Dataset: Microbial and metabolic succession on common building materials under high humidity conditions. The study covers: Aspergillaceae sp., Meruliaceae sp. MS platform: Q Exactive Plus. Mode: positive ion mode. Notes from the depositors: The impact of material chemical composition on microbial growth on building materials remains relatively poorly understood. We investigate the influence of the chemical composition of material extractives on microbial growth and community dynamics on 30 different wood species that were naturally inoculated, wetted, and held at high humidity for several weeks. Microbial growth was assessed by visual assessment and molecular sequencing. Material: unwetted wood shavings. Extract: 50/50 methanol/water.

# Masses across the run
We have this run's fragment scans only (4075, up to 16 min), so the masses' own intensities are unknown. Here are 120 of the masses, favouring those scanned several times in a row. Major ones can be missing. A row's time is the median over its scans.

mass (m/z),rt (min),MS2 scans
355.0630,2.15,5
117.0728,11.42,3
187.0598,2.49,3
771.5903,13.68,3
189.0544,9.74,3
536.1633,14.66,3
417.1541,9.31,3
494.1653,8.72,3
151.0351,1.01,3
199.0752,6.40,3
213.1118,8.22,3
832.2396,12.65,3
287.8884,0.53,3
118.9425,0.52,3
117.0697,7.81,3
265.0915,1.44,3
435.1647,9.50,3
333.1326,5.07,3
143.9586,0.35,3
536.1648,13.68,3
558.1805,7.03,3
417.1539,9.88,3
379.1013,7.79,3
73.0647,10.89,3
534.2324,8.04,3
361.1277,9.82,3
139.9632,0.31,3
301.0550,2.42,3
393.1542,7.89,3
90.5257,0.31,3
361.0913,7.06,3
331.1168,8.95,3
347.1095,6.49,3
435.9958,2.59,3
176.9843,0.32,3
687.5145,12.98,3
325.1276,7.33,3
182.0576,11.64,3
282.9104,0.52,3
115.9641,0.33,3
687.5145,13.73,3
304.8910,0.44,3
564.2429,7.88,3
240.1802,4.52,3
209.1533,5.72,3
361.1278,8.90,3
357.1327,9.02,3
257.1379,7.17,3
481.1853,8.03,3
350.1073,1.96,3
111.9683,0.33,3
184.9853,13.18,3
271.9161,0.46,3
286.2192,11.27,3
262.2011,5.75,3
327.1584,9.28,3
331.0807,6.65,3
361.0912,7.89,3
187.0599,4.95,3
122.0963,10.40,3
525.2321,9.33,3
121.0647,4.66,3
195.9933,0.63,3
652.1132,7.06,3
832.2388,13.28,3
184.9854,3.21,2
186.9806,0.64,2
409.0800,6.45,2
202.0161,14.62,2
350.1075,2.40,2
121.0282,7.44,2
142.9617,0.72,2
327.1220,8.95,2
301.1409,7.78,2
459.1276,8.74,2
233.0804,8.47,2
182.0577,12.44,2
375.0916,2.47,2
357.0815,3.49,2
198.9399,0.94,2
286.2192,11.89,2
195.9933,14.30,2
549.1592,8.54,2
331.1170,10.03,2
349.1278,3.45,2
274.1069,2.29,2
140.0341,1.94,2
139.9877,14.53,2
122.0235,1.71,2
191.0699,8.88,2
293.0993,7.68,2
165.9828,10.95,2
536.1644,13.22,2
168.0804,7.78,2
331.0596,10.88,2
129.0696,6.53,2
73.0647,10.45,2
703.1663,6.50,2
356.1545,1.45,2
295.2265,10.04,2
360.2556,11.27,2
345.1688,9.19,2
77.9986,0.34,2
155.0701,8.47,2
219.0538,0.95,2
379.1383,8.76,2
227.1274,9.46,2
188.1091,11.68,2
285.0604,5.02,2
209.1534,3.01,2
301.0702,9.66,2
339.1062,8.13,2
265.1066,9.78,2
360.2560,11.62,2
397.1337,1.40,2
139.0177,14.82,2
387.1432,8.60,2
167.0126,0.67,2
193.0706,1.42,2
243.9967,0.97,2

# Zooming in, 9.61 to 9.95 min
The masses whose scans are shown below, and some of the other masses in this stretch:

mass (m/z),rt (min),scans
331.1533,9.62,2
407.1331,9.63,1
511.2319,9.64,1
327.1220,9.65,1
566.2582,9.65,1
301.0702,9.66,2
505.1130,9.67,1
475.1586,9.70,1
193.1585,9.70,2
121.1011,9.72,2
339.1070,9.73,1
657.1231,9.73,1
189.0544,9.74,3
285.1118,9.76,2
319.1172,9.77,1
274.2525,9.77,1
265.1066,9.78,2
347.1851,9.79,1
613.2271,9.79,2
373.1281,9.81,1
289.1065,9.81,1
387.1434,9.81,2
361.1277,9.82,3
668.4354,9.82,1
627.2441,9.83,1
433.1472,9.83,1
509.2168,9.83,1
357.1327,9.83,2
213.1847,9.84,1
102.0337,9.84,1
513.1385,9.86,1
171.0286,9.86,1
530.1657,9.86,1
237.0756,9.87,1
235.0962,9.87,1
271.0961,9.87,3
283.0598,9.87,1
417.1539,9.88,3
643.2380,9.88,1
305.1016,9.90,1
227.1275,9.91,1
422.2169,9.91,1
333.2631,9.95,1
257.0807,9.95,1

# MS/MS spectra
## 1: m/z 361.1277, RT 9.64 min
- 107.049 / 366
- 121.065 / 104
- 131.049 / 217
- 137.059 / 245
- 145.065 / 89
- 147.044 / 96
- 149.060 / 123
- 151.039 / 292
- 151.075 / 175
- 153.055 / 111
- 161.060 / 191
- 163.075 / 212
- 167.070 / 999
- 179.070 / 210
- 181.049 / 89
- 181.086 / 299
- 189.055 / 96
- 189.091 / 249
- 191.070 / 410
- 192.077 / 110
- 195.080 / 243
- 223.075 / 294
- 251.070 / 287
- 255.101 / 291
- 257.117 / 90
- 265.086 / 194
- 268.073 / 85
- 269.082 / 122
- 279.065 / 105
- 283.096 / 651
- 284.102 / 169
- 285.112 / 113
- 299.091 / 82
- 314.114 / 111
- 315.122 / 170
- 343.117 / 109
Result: C19H21O7+; most likely C19H20O7 as [M+H]+. No structure assigned.
Annotated peaks:
107.049 C7H7O+
121.065 C8H9O+
131.049 C9H7O+
137.059 C8H9O2+
145.065 C10H9O+
147.044 C9H7O2+
149.060 C9H9O2+
151.039 C8H7O3+
151.075 C9H11O2+
153.055 C8H9O3+
161.060 C10H9O2+
163.075 C10H11O2+
167.070 C9H11O3+
179.070 C10H11O3+
181.049 C9H9O4+
181.086 C10H13O3+
189.055 C11H9O3+
189.091 C12H13O2+
191.070 C11H11O3+
192.077 C11H12O3+•
195.080 C14H11O+
223.075 C15H11O2+
251.070 C16H11O3+
255.101 C16H15O3+
257.117 C16H17O3+
265.086 C17H13O3+
279.065 C17H11O4+
283.096 C17H15O4+ (loss of C2H6O3)
285.112 C17H17O4+ (loss of C2H4O3)
299.091 C17H15O5+ (loss of C2H6O2)
314.114 C18H18O5+•
315.122 C18H19O5+ (loss of CH2O2)
343.117 C19H19O6+ (loss of H2O)

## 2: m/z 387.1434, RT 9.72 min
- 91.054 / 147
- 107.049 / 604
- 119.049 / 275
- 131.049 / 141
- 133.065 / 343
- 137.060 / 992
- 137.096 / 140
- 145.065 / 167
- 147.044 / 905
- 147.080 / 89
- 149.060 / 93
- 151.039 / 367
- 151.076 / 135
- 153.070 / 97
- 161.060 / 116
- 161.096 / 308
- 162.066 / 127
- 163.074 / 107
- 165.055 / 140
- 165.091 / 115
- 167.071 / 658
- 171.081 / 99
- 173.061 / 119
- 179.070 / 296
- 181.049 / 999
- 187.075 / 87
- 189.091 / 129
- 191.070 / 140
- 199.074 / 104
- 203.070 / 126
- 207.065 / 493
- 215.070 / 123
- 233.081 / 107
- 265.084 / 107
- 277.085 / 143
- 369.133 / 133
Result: Best ion formula, uncertain: C21H23O7+.
Annotated peaks:
91.054 C7H7+
107.049 C7H7O+
119.049 C8H7O+
131.049 C9H7O+
133.065 C9H9O+
137.060 C8H9O2+
137.096 C9H13O+
145.065 C10H9O+
147.044 C9H7O2+
147.080 C10H11O+
149.060 C9H9O2+
151.039 C8H7O3+
151.076 C9H11O2+
153.070 C12H9+
161.060 C10H9O2+
161.096 C11H13O+
165.055 C9H9O3+
165.091 C10H13O2+
167.071 C9H11O3+
171.081 C12H11O+
179.070 C10H11O3+
181.049 C9H9O4+
187.075 C12H11O2+
189.091 C12H13O2+
191.070 C11H11O3+
203.070 C12H11O3+
207.065 C11H11O4+
215.070 C13H11O3+
233.081 C13H13O4+
277.085 C18H13O3+
369.133 C21H21O6+ (loss of H2O)

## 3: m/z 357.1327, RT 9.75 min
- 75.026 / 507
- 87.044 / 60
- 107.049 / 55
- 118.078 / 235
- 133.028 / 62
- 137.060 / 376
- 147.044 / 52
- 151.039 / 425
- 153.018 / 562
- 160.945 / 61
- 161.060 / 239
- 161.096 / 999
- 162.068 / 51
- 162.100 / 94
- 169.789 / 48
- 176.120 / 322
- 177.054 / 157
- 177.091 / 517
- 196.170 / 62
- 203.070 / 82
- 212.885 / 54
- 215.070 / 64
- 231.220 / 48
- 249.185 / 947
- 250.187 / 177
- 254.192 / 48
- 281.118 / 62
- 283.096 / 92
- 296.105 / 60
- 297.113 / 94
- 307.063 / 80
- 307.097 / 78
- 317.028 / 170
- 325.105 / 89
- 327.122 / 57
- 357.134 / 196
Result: Composition C20H21O6+; not identified further.
Annotated peaks:
87.044 C4H7O2+
107.049 C7H7O+
118.078 C9H10+•
133.028 C8H5O2+
137.060 C8H9O2+
147.044 C9H7O2+
151.039 C8H7O3+
153.018 C7H5O4+
161.060 C10H9O2+
161.096 C11H13O+
176.120 C12H16O+•
177.054 C10H9O3+
177.091 C11H13O2+
203.070 C12H11O3+
215.070 C13H11O3+
283.096 C17H15O4+ (loss of C3H6O2)
307.097 C19H15O4+
327.122 C19H19O5+ (loss of CH2O)
357.134 C20H21O6+ (precursor)
Chance of each structure:
Pluviatilol, COc1cc(C2OCC3C(c4ccc5c(c4)OCO5)OCC23)ccc1O as [M+H]+ (0.08)
6-hydroxypinoresinol, COc1cc(C2OCC3C2COC3(O)c2ccc(O)c(OC)c2)ccc1O as [M+H-H2O]+ (0.04)
Balanophonin, COc1cc(C2Oc3c(OC)cc(C=CC=O)cc3C2CO)ccc1O as [M+H]+ (0.04)
not listed (0.84)

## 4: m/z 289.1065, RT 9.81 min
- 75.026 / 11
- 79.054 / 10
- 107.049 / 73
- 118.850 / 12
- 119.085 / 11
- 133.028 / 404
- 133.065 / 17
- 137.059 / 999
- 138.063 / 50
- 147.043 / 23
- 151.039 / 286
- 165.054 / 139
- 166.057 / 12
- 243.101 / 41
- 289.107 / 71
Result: C16H17O5+; most likely C16H16O5 as [M+H]+. No structure assigned. Likely class: Stilbenes.
Annotated peaks:
107.049 C7H7O+
133.028 C8H5O2+
137.059 C8H9O2+
151.039 C8H7O3+
165.054 C9H9O3+
243.101 C15H15O3+ (loss of CH2O2)
289.107 C16H17O5+ (precursor)
Chance of each structure for C16H16O5 [M+H]+:
1,2-bis(4-hydroxy-3-methoxyphenyl)ethanone, COc1cc(CC(=O)c2ccc(O)c(OC)c2)ccc1O (0.15)
COc1ccc(C(=O)Cc2ccc(O)c(OC)c2)c(O)c1 (0.03)
not listed (0.82)

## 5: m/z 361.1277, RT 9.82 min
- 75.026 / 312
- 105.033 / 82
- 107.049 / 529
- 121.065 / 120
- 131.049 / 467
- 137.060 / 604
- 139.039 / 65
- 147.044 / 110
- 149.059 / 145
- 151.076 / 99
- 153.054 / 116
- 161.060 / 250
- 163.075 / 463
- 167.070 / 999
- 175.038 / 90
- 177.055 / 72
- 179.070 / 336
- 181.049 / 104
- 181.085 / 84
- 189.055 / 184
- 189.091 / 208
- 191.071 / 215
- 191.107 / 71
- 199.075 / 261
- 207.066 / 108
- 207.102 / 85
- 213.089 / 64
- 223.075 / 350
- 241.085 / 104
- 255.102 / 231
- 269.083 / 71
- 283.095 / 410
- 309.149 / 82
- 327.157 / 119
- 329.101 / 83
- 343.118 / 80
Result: C19H21O7+; most likely C19H20O7 as [M+H]+. No structure assigned.
Annotated peaks:
105.033 C7H5O+
107.049 C7H7O+
121.065 C8H9O+
131.049 C9H7O+
137.060 C8H9O2+
139.039 C7H7O3+
147.044 C9H7O2+
149.059 C9H9O2+
151.076 C9H11O2+
153.054 C8H9O3+
161.060 C10H9O2+
163.075 C10H11O2+
167.070 C9H11O3+
175.038 C10H7O3+
177.055 C10H9O3+
179.070 C10H11O3+
181.049 C9H9O4+
181.085 C10H13O3+
189.055 C11H9O3+
189.091 C12H13O2+
191.071 C11H11O3+
191.107 C12H15O2+
199.075 C13H11O2+
207.066 C11H11O4+
207.102 C12H15O3+
223.075 C15H11O2+
241.085 C15H13O3+
283.095 C17H15O4+ (loss of C2H6O3)
329.101 C18H17O6+ (loss of CH4O)
343.118 C19H19O6+ (loss of H2O)

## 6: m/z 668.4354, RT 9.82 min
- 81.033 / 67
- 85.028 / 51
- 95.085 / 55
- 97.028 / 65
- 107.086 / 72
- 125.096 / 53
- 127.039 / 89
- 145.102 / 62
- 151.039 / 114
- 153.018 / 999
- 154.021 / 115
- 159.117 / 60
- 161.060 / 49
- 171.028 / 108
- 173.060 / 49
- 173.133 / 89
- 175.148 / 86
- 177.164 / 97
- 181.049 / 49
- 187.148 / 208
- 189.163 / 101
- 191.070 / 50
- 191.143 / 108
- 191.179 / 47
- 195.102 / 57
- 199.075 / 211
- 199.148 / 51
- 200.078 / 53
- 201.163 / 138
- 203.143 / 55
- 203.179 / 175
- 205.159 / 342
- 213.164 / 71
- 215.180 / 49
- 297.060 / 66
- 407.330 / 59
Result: Tentatively CC1(C)CCC2(C(=O)OC3OC(CO)C(O)C(O)C3O)CCC3(C)C(=CCC4C5(C)CC(O)C(O)C(C)(C)C5CCC43C)C2C1O or a related isomer (C36H58O10, [M+NH4]+). Likely class: Prenol lipids.
Annotated peaks:
81.033 C5H5O+
85.028 C4H5O2+
95.085 C7H11+
97.028 C5H5O2+
107.086 C8H11+
125.096 C8H13O+
127.039 C6H7O3+
145.102 C11H13+
151.039 C8H7O3+
153.018 C7H5O4+
159.117 C12H15+
161.060 C10H9O2+
171.028 C7H7O5+
173.060 C11H9O2+
173.133 C13H17+
175.148 C13H19+
177.164 C13H21+
181.049 C9H9O4+
187.148 C14H19+
189.163 C14H21+
191.070 C11H11O3+
191.143 C13H19O+
191.179 C14H23+
195.102 C11H15O3+
199.075 C13H11O2+
199.148 C15H19+
201.163 C15H21+
203.143 C14H19O+
203.179 C15H23+
205.159 C14H21O+
213.164 C16H21+
215.180 C16H23+
297.060 C13H13O8+

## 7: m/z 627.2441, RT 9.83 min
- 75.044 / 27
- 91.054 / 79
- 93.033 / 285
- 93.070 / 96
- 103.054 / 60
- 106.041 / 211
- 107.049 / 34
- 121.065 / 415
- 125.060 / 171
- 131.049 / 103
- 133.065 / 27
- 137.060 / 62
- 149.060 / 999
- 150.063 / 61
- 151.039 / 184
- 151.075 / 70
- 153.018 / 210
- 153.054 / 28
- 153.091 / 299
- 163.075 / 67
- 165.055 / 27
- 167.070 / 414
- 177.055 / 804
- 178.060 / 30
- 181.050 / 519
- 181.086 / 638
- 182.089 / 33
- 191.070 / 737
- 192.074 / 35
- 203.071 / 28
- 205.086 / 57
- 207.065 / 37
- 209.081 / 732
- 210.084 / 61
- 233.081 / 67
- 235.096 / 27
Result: Best ion formula, uncertain: C33H39O12+.
Annotated peaks:
91.054 C7H7+
93.033 C6H5O+
93.070 C7H9+
103.054 C8H7+
106.041 C7H6O+•
121.065 C8H9O+
125.060 C7H9O2+
131.049 C9H7O+
137.060 C8H9O2+
149.060 C9H9O2+
151.039 C8H7O3+
151.075 C9H11O2+
153.018 C7H5O4+
153.091 C9H13O2+
163.075 C10H11O2+
167.070 C9H11O3+
177.055 C10H9O3+
181.050 C9H9O4+
181.086 C10H13O3+
191.070 C11H11O3+
205.086 C12H13O3+
209.081 C11H13O4+
233.081 C13H13O4+

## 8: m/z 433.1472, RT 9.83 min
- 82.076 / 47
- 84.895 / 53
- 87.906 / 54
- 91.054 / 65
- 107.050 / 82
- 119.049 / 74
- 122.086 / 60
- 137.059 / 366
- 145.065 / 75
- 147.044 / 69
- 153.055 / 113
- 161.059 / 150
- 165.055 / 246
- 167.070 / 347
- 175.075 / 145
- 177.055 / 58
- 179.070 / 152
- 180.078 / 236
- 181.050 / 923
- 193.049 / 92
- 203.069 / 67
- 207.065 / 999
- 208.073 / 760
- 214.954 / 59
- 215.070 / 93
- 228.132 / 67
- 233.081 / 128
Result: C22H25O9+; most likely C22H24O9 as [M+H]+. No structure assigned. Likely class: Organooxygen compounds.
Annotated peaks:
91.054 C7H7+
107.050 C7H7O+
119.049 C8H7O+
137.059 C8H9O2+
145.065 C10H9O+
147.044 C9H7O2+
153.055 C8H9O3+
161.059 C10H9O2+
165.055 C9H9O3+
167.070 C9H11O3+
175.075 C11H11O2+
179.070 C10H11O3+
180.078 C10H12O3+•
181.050 C9H9O4+
193.049 C10H9O4+
203.069 C12H11O3+
207.065 C11H11O4+
208.073 C11H12O4+•
215.070 C13H11O3+
233.081 C13H13O4+
Chance of each structure for C22H24O9 [M+H]+:
COc1cc(C(=O)C(CO)Oc2c(OC)cc(C=CC=O)cc2OC)cc(OC)c1O (in silico) (0.16)
COc1cc(C(C)=O)ccc1OC(CO)C(=O)c1cc(OC)c(OC(C)=O)c(OC)c1 (0.06)
not listed (0.78)

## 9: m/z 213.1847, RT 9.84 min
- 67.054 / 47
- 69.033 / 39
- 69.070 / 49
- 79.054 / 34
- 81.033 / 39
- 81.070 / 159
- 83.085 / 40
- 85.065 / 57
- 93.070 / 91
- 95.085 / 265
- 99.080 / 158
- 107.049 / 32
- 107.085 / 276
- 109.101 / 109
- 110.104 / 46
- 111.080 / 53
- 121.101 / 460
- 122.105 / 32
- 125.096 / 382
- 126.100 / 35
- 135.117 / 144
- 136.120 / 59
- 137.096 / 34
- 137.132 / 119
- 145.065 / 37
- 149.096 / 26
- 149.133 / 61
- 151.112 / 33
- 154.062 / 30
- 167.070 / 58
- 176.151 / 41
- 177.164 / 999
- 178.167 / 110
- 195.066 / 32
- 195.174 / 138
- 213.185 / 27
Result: C13H25O2+; most likely C13H24O2 as [M+H]+. No structure assigned.
Annotated peaks:
67.054 C5H7+
69.070 C5H9+
81.070 C6H9+
83.085 C6H11+
85.065 C5H9O+
93.070 C7H9+
95.085 C7H11+
99.080 C6H11O+
107.085 C8H11+
109.101 C8H13+
111.080 C7H11O+
125.096 C8H13O+ (loss of C5H12O)
135.117 C10H15+
137.132 C10H17+ (loss of C3H8O2)
149.133 C11H17+
177.164 C13H21+ (loss of 2 H2O)
195.174 C13H23O+ (loss of H2O)
213.185 C13H25O2+ (precursor)

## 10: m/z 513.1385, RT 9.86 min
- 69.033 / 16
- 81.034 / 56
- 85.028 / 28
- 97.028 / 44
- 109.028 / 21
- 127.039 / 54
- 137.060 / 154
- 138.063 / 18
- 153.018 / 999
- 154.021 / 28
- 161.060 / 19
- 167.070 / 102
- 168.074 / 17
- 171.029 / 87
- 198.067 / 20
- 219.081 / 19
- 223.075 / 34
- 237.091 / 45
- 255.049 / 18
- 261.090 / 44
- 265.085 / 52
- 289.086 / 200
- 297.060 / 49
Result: Best ion formula, uncertain: C26H25O11+.
Annotated peaks:
81.034 C5H5O+
97.028 C5H5O2+
127.039 C6H7O3+
137.060 C8H9O2+
153.018 C7H5O4+
167.070 C9H11O3+
171.029 C7H7O5+
237.091 C16H13O2+
261.090 C18H13O2+
265.085 C17H13O3+
289.086 C19H13O3+
297.060 C13H13O8+

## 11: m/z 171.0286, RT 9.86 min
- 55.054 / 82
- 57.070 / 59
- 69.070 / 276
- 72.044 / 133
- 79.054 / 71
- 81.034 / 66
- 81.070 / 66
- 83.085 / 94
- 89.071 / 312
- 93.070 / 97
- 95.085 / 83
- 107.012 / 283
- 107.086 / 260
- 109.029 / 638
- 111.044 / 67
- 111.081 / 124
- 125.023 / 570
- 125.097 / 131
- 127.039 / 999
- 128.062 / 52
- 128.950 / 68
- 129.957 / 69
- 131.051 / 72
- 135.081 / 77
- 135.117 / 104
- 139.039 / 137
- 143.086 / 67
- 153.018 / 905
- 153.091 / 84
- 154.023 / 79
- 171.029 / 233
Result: Composition C7H7O5+; not identified further. May be an in-source fragment.
Annotated peaks:
55.054 C4H7+
81.034 C5H5O+ (loss of C2H2O4)
109.029 C6H5O2+ (loss of CH2O3)
125.023 C6H5O3+ (loss of CH2O2)
127.039 C6H7O3+ (loss of CO2)
153.018 C7H5O4+ (loss of H2O)
171.029 C7H7O5+ (precursor)

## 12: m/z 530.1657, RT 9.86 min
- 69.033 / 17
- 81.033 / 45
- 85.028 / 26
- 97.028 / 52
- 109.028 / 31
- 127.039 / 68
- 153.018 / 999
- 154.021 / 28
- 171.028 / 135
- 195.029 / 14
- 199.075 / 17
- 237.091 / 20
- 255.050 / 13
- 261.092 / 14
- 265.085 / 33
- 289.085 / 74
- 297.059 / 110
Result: Tentative formulas, best first: C26H28NO11+, score 0.89. If C26H28NO11+: fragment formulas: 297.059 C13H13O8+, 289.085 C19H13O3+, 171.028 C7H7O5+, 153.018 C7H5O4+, 127.039 C6H7O3+, 97.028 C5H5O2+, 81.033 C5H5O+.

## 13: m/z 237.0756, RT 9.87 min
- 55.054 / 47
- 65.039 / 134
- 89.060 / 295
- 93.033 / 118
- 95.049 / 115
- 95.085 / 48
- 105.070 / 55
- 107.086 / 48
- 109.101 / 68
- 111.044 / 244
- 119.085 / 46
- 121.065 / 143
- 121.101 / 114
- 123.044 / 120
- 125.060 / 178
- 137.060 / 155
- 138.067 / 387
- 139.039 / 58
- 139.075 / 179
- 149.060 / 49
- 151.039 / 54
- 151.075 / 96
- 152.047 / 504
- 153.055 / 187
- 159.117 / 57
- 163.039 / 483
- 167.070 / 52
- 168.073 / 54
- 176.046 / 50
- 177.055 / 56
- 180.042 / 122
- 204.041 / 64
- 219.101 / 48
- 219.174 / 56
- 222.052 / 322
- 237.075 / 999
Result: Composition C12H13O5+; not identified further.
Annotated peaks:
55.054 C4H7+
65.039 C5H5+
89.060 C4H9O2+
93.033 C6H5O+
95.049 C6H7O+
105.070 C8H9+
107.086 C8H11+
111.044 C6H7O2+
119.085 C9H11+
121.065 C8H9O+
121.101 C9H13+
123.044 C7H7O2+
125.060 C7H9O2+
137.060 C8H9O2+
138.067 C8H10O2+•
139.039 C7H7O3+ (loss of C5H6O2)
139.075 C8H11O2+ (loss of C4H2O3)
149.060 C9H9O2+ (loss of C3H4O3)
151.039 C8H7O3+ (loss of C4H6O2)
151.075 C9H11O2+ (loss of C3H2O3)
152.047 C8H8O3+•
153.055 C8H9O3+ (loss of C4H4O2)
163.039 C9H7O3+ (loss of C3H6O2)
167.070 C9H11O3+ (loss of C3H2O2)
177.055 C10H9O3+ (loss of C2H4O2)
180.042 C9H8O4+•
204.041 C11H8O4+•
222.052 C11H10O5+•
237.075 C12H13O5+ (precursor)

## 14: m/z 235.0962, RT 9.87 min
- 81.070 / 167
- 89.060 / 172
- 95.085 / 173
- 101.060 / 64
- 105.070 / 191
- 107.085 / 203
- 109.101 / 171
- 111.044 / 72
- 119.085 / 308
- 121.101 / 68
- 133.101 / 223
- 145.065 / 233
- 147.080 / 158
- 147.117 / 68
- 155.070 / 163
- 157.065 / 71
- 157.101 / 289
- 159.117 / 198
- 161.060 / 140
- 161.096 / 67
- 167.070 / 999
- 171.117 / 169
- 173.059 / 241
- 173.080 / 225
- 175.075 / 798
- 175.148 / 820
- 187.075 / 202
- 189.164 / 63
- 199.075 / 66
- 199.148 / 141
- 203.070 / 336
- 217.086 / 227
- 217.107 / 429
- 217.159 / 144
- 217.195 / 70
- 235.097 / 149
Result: Composition C13H15O4+; not identified further.
Annotated peaks:
81.070 C6H9+
89.060 C4H9O2+
95.085 C7H11+
101.060 C5H9O2+
105.070 C8H9+
107.085 C8H11+
111.044 C6H7O2+
119.085 C9H11+
121.101 C9H13+
133.101 C10H13+
145.065 C10H9O+ (loss of C3H6O3)
147.080 C10H11O+ (loss of C3H4O3)
147.117 C11H15+ (loss of C2O4)
155.070 C8H11O3+ (loss of C5H4O)
157.065 C11H9O+ (loss of C2H6O3)
157.101 C12H13+ (loss of CH2O4)
161.060 C10H9O2+ (loss of C3H6O2)
161.096 C11H13O+ (loss of C2H2O3)
167.070 C9H11O3+ (loss of C4H4O)
173.059 C11H9O2+ (loss of C2H6O2)
175.075 C11H11O2+ (loss of C2H4O2)
187.075 C12H11O2+ (loss of CH4O2)
199.075 C13H11O2+ (loss of 2 H2O)
203.070 C12H11O3+ (loss of CH4O)
217.086 C13H13O3+ (loss of H2O)
235.097 C13H15O4+ (precursor)

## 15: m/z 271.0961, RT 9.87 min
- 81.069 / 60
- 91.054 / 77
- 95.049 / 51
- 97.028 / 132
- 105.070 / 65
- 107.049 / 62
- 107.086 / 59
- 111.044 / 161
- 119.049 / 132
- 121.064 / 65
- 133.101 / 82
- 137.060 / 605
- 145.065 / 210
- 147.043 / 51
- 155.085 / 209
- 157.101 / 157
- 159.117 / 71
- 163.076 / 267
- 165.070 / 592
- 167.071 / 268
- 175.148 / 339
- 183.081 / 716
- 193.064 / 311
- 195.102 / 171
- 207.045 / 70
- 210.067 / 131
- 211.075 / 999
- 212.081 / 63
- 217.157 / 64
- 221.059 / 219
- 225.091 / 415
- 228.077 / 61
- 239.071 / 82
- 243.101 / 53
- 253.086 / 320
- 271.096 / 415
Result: Composition C16H15O4+; not identified further.
Annotated peaks:
81.069 C6H9+
91.054 C7H7+
95.049 C6H7O+
97.028 C5H5O2+
105.070 C8H9+
107.049 C7H7O+
107.086 C8H11+
111.044 C6H7O2+
119.049 C8H7O+
121.064 C8H9O+
137.060 C8H9O2+
145.065 C10H9O+
147.043 C9H7O2+
155.085 C12H11+
157.101 C12H13+
163.076 C10H11O2+
165.070 C13H9+
167.071 C9H11O3+
183.081 C13H11O+ (loss of C3H4O3)
193.064 C14H9O+ (loss of C2H6O3)
210.067 C14H10O2+•
211.075 C14H11O2+ (loss of C2H4O2)
221.059 C15H9O2+
225.091 C15H13O2+ (loss of CH2O2)
239.071 C15H11O3+ (loss of CH4O)
243.101 C15H15O3+ (loss of CO)
253.086 C16H13O3+ (loss of H2O)
271.096 C16H15O4+ (precursor)

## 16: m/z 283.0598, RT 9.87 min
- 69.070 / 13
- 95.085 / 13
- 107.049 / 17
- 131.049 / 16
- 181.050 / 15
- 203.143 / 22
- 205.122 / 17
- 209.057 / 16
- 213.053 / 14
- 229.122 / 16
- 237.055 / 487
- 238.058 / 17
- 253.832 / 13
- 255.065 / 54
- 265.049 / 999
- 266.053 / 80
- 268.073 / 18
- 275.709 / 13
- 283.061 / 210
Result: C16H11O5+; most likely C16H10O5 as [M+H]+. No structure assigned.
Annotated peaks:
237.055 C15H9O3+ (loss of CH2O2)
255.065 C15H11O4+ (loss of CO)
265.049 C16H9O4+ (loss of H2O)
283.061 C16H11O5+ (precursor)

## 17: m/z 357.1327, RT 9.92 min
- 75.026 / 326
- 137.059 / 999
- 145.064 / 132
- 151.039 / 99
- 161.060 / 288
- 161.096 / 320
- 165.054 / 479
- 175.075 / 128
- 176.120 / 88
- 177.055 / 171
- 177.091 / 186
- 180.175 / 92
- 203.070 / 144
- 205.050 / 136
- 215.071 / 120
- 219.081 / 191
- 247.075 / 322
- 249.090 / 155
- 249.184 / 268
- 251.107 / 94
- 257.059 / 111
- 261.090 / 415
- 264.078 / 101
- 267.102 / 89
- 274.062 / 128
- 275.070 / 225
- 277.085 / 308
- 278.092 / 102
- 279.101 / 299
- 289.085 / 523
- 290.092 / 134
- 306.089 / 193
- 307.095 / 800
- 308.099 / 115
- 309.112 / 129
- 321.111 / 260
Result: Composition C20H21O6+; not identified further.
Annotated peaks:
137.059 C8H9O2+
145.064 C10H9O+
151.039 C8H7O3+
161.060 C10H9O2+
161.096 C11H13O+
165.054 C9H9O3+
175.075 C11H11O2+
177.055 C10H9O3+
177.091 C11H13O2+
203.070 C12H11O3+
205.050 C11H9O4+
215.071 C13H11O3+
219.081 C16H11O+
247.075 C17H11O2+
249.090 C17H13O2+
251.107 C17H15O2+
261.090 C18H13O2+
264.078 C17H12O3+•
267.102 C17H15O3+ (loss of C3H6O3)
274.062 C18H10O3+•
275.070 C18H11O3+
277.085 C18H13O3+
279.101 C18H15O3+ (loss of C2H6O3)
289.085 C19H13O3+
306.089 C19H14O4+•
307.095 C19H15O4+
309.112 C19H17O4+ (loss of CH4O2)
321.111 C20H17O4+ (loss of 2 H2O)

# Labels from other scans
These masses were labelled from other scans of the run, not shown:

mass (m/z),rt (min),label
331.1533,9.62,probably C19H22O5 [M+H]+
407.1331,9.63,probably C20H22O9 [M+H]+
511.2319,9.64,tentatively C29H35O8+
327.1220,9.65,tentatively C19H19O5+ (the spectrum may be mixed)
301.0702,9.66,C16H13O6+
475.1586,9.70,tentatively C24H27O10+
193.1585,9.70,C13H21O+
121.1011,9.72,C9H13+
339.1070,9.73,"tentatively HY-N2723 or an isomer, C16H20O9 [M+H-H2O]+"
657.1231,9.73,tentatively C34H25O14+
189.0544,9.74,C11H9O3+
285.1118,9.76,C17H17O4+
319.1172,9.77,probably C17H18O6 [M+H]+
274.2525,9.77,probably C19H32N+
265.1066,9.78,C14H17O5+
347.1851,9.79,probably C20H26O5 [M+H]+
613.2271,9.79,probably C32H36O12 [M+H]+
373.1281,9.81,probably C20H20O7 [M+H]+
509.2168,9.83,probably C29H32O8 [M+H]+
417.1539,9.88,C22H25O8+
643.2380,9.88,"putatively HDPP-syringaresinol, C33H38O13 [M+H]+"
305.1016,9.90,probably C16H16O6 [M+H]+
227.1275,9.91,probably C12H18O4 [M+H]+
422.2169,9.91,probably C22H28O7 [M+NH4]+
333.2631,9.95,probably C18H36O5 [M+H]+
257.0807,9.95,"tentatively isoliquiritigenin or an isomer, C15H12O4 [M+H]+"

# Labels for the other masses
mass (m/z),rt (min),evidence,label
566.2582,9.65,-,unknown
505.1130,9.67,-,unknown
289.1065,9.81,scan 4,probably C16H16O5 [M+H]+
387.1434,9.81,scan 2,tentatively C21H23O7+
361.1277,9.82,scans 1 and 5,probably C19H20O7 [M+H]+
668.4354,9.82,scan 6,"tentatively CC1(C)CCC2(C(=O)OC3OC(CO)C(O)C(O)C3O)CCC3(C)C(=CCC4C5(C)CC(O)C(O)C(C)(C)C5CCC43C)C2C1O or an isomer, C36H58O10 [M+NH4]+"
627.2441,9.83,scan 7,tentatively C33H39O12+
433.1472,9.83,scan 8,probably C22H24O9 [M+H]+
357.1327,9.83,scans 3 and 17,C20H21O6+
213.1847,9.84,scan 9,probably C13H24O2 [M+H]+
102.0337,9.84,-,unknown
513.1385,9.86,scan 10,tentatively C26H25O11+
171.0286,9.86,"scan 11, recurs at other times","C7H7O5+ (perhaps background, or a peak's tail)"
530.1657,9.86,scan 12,unknown
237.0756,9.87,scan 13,C12H13O5+
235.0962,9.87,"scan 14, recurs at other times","C13H15O4+ (perhaps background, or a peak's tail)"
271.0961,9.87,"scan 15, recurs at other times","C16H15O4+ (perhaps background, or a peak's tail)"
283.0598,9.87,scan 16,probably C16H10O5 [M+H]+